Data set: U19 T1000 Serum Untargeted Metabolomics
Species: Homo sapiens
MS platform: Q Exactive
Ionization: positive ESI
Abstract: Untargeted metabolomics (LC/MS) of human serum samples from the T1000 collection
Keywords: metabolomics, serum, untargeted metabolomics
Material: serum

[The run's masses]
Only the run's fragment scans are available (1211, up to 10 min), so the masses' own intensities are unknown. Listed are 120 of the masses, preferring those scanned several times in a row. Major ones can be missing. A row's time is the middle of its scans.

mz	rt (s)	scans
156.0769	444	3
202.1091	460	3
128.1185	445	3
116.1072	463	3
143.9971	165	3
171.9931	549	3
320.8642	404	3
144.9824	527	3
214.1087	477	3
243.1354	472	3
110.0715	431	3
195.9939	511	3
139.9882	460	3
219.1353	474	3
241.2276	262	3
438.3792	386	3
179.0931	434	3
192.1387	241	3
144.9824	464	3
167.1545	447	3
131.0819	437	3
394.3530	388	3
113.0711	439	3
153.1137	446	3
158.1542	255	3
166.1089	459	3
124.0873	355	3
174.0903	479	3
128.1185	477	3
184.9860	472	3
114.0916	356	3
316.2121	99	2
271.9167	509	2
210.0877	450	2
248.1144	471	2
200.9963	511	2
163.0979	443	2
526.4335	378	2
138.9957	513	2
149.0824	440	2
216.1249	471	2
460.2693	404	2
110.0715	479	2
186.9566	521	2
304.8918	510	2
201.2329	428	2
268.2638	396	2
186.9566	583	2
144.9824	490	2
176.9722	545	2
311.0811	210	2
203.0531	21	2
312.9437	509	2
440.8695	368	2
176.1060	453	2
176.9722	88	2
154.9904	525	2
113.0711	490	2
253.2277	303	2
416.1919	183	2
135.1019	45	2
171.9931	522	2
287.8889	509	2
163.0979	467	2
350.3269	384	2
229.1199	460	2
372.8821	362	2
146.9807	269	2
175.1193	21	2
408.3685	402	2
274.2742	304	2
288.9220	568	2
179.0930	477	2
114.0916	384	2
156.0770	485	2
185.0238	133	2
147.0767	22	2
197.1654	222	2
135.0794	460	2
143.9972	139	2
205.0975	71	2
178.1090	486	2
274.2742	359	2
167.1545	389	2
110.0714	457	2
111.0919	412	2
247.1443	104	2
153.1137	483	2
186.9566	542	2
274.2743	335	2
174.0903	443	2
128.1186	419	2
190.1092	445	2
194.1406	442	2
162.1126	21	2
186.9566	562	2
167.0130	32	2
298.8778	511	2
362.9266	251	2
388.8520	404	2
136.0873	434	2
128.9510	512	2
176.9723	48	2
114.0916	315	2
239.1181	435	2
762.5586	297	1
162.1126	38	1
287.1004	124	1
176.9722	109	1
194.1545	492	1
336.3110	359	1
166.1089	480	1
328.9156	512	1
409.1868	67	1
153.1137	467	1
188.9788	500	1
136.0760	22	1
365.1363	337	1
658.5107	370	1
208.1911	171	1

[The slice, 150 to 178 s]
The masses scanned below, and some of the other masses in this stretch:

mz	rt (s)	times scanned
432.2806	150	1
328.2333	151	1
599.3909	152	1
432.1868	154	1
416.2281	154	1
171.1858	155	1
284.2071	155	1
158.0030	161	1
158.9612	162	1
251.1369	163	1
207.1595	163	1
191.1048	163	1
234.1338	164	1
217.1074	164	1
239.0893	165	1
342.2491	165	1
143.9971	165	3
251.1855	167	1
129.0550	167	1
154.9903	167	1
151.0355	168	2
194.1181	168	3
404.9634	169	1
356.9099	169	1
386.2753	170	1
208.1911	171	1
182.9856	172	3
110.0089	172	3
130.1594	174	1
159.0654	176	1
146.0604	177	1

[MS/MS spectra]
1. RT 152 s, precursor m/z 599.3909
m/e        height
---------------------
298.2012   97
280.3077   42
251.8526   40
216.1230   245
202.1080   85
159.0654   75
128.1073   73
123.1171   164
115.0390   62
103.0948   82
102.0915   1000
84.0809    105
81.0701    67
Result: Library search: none. Candidate ion formulas, none certain: C31H55N2O9+ 0.50. Small ions: 159.0654 C7H11O4+, 128.1073 C7H14NO+, 123.1171 C9H15+, 115.0390 C5H7O3+, 102.0915 C5H12NO+, 84.0809 C5H10N+, 81.0701 C6H9+.

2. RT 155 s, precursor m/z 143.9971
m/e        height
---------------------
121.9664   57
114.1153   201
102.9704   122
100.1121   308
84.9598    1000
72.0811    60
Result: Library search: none. No confident formula.

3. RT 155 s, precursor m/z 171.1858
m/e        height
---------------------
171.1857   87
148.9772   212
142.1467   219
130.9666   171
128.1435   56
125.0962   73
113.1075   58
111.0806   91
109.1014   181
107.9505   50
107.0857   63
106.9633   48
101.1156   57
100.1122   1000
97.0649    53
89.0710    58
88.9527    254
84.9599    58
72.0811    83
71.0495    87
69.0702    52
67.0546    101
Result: Ion C10H23N2+, likely [M+H]+ of C10H22N2; structure open. Estimated probability 0.86.
Annotated peaks: m/z 67.0546 C5H7+; m/z 69.0702 C5H9+; m/z 72.0811 C4H10N+; m/z 100.1122 C6H14N+; m/z 113.1075 C6H13N2+; m/z 128.1435 C8H18N+; m/z 171.1857 precursor

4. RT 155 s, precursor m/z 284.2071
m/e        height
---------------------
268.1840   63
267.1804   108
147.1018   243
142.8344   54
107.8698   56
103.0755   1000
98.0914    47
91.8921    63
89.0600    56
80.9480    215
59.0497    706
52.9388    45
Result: [M+NH4]+ of C12H26O6, probably 2,5,8,11,14,17-Hexaoxaoctadecane, COCCOCCOCCOCCOCCOC. Estimated probability 0.84.
Annotated peaks: m/z 59.0497 C3H7O+; m/z 89.0600 C4H9O2+; m/z 103.0755 C5H11O2+; m/z 147.1018 C7H15O3+; m/z 267.1804 C12H27O6+
Structure candidates for C12H26O6 [M+NH4]+, most likely first: 0.84 2,5,8,11,14,17-Hexaoxaoctadecane, COCCOCCOCCOCCOCCOC; 0.16 none of these

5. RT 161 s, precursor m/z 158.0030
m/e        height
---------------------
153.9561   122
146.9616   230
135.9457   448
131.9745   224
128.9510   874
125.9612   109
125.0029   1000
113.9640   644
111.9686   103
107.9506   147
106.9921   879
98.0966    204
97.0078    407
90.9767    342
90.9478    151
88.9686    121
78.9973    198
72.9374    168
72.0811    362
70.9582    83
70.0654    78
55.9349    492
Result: Reads as inorganic or metal-containing ion. A better scan would help confirm this. Estimated probability 0.78.

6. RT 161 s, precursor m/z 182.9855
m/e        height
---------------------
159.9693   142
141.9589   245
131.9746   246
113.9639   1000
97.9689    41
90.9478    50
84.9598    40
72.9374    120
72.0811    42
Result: Reads as inorganic or metal-containing ion. Estimated probability 0.80.

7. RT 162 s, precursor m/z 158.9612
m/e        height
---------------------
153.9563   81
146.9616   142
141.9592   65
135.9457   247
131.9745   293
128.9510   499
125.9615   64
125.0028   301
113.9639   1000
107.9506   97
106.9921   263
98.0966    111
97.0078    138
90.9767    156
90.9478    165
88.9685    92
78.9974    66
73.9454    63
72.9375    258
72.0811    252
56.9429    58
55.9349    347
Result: Reads as inorganic or metal-containing ion. Estimated probability 0.80.

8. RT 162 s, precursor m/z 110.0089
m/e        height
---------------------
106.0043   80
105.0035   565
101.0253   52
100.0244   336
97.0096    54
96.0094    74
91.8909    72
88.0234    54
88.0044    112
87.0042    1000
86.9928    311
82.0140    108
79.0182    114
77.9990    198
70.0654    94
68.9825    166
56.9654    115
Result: Likely magnesium adduct ion: MgC3H4NO2+. Estimated probability 0.94.

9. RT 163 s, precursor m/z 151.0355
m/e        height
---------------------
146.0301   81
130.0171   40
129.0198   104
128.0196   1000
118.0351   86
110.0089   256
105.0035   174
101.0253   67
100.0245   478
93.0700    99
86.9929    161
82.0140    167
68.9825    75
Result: Likely magnesium adduct ion: MgC5H7N2O2+. Estimated probability 0.79.

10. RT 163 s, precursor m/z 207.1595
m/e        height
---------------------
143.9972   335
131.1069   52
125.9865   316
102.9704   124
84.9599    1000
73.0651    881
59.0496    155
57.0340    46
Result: Ion C10H23O4+, likely [M+H]+ of C10H22O4; structure open. Much of the strong signal is not assigned to this ion.

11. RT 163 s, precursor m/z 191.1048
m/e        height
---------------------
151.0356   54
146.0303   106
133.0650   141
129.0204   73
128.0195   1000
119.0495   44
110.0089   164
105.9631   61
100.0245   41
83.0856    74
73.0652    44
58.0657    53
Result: Tentative composition C10H16NaO2+. Another ion of the same compound would help confirm this. Much of the strong signal is not assigned to this ion.

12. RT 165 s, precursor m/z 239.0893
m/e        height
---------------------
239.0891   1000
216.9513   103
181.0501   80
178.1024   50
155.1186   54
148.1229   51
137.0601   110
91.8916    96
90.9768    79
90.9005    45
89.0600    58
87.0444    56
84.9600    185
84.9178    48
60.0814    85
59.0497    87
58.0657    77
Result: Ion formula C10H16NaO5+; adduct and structure open. Another ion of the same compound would help confirm this.

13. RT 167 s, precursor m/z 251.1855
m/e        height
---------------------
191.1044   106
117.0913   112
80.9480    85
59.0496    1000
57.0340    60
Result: Tentatively Tetrapropylene glycol, CC(O)COC(C)COC(C)COC(C)CO (C12H26O5, [M+H]+). Estimated probability 0.52. Likely class: Organooxygen compounds.
Annotated peaks: m/z 57.0340 C3H5O+; m/z 59.0496 C3H7O+; m/z 117.0913 C6H13O2+
Structure candidates for C12H26O5 [M+H]+, most likely first: 0.52 Tetrapropylene glycol, CC(O)COC(C)COC(C)COC(C)CO; 0.05 CC(O)COC(C)COCC(C)OCC(C)O; 0.05 1-[2-[2-(2-hydroxypropoxy)propoxy]propoxy]propan-2-ol, CC(O)COCC(C)OCC(C)OCC(C)O; 0.05 CC(O)COCC(C)OC(C)COCC(C)O; 0.33 none of these

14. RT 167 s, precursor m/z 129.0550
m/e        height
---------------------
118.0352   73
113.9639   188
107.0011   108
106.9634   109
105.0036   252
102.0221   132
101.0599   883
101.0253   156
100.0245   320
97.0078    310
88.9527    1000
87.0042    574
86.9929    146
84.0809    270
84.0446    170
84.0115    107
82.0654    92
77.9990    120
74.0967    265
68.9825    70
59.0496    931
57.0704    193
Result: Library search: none. No confident formula. Mass differences fit CO to 101.0599. Small ions: 101.0599 C5H9O2+, 84.0446 C4H6NO+, 59.0496 C3H7O+, 57.0704 C4H9+.

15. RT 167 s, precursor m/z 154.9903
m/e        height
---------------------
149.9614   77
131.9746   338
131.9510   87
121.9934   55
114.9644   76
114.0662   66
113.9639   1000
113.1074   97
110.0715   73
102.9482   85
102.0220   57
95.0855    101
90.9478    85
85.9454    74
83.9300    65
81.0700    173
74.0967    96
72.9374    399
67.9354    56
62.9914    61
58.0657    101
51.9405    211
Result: Reads as inorganic or metal-containing ion. Estimated probability 0.80.

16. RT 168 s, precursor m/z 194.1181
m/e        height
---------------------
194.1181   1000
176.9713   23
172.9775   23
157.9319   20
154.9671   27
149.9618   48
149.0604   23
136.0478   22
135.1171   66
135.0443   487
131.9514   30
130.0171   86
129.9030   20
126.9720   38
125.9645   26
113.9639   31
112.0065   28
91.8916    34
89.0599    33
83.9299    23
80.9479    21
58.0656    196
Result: Tentative composition C11H16NO2+. Estimated probability 0.62.
Annotated peaks: m/z 58.0656 C3H8N+; m/z 135.0443 C8H7O2+; m/z 135.1171 C10H15+; m/z 149.0604 C9H9O2+; m/z 194.1181 precursor
Structure candidates, most likely first: 0.34 (3-carboxyphenyl)methyl-trimethylazanium, C[N+](C)(C)Cc1cccc(C(=O)O)c1 as [M]+; 0.12 (4-carboxyphenyl)methyl-trimethylazanium, C[N+](C)(C)Cc1ccc(C(=O)O)cc1 as [M]+; 0.05 1,3-Benzodioxolylbutanamine, CCC(N)Cc1ccc2c(c1)OCO2 as [M+H]+; 0.49 none of these

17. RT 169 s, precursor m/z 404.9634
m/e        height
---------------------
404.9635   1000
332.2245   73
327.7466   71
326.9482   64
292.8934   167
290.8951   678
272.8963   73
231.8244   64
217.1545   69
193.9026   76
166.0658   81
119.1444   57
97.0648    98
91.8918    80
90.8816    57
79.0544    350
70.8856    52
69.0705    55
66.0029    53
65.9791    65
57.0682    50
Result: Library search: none. No confident formula. Small ions: 166.0658 C12H8N+, 97.0648 C6H9O+, 79.0544 C6H7+, 69.0705 C5H9+.

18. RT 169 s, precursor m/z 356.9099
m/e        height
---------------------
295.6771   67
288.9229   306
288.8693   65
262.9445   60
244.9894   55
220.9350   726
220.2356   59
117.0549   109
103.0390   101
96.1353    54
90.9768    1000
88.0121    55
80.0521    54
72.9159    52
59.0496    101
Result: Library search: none. No confident formula. Small ions: 117.0549 C5H9O3+, 103.0390 C4H7O3+, 59.0496 C3H7O+.

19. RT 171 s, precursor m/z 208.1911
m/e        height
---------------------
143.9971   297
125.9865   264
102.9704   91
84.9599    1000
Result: Tentative composition C10H26NO3+. The call may need more than this one scan. Much of the strong signal is not assigned to this ion.

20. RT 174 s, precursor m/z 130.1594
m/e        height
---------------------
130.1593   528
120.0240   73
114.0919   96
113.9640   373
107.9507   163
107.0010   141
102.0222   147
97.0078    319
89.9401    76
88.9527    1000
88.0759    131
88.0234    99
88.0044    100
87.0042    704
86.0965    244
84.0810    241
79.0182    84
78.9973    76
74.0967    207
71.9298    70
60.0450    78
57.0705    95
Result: Tentative composition C8H20N+. A better scan would help confirm this. Much of the strong signal is not assigned to this ion.

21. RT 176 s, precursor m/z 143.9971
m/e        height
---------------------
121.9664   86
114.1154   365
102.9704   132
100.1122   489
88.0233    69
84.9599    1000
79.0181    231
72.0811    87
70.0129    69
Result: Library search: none. No confident formula. Small ions: 79.0181 C5H3O+.

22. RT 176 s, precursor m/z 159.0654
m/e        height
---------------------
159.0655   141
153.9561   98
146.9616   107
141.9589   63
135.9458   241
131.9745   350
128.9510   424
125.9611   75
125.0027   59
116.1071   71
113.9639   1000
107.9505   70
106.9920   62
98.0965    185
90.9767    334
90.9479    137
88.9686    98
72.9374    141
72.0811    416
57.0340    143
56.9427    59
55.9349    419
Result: Ion formula C7H11O4+; adduct and structure open. A better scan would help confirm this. Much of the strong signal is not assigned to this ion.

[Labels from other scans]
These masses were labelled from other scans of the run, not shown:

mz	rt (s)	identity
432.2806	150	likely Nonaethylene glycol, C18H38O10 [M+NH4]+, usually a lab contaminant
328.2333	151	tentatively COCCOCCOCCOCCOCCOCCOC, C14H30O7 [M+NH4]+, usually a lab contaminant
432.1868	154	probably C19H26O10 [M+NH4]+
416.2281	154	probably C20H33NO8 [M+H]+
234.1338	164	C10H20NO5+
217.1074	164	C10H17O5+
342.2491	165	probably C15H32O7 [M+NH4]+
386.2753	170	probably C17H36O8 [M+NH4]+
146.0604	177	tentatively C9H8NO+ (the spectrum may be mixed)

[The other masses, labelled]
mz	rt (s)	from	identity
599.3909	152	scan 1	not assigned
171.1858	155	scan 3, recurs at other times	probably C10H22N2 [M+H]+ (perhaps background, or a peak's tail)
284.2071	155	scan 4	likely 2,5,8,11,14,17-Hexaoxaoctadecane, C12H26O6 [M+NH4]+, usually a lab contaminant
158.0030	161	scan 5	probably an inorganic or metal-containing ion
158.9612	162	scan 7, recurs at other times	probably an inorganic or metal-containing ion (perhaps background, or a peak's tail)
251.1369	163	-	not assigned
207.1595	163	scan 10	probably C10H22O4 [M+H]+ (the spectrum may be mixed)
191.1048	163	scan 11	tentatively C10H16NaO2+ (the spectrum may be mixed)
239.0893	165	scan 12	probably C10H16NaO5+
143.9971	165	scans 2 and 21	not assigned
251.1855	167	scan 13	tentatively Tetrapropylene glycol, C12H26O5 [M+H]+, usually a lab contaminant
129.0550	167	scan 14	not assigned
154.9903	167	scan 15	probably an inorganic or metal-containing ion
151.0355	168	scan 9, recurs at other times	probably a magnesium adduct ion (perhaps background, or a peak's tail)
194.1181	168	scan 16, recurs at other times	tentatively C11H16NO2+ (perhaps background, or a peak's tail)
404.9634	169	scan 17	not assigned
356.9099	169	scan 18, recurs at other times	not assigned (perhaps background, or a peak's tail)
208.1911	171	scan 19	tentatively C10H26NO3+ (the spectrum may be mixed)
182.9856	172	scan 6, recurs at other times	probably an inorganic or metal-containing ion (perhaps background, or a peak's tail)
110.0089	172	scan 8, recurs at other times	probably a magnesium adduct ion (perhaps background, or a peak's tail)
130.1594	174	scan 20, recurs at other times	tentatively C8H20N+ (the spectrum may be mixed) (perhaps background, or a peak's tail)
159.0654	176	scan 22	probably C7H11O4+ (the spectrum may be mixed)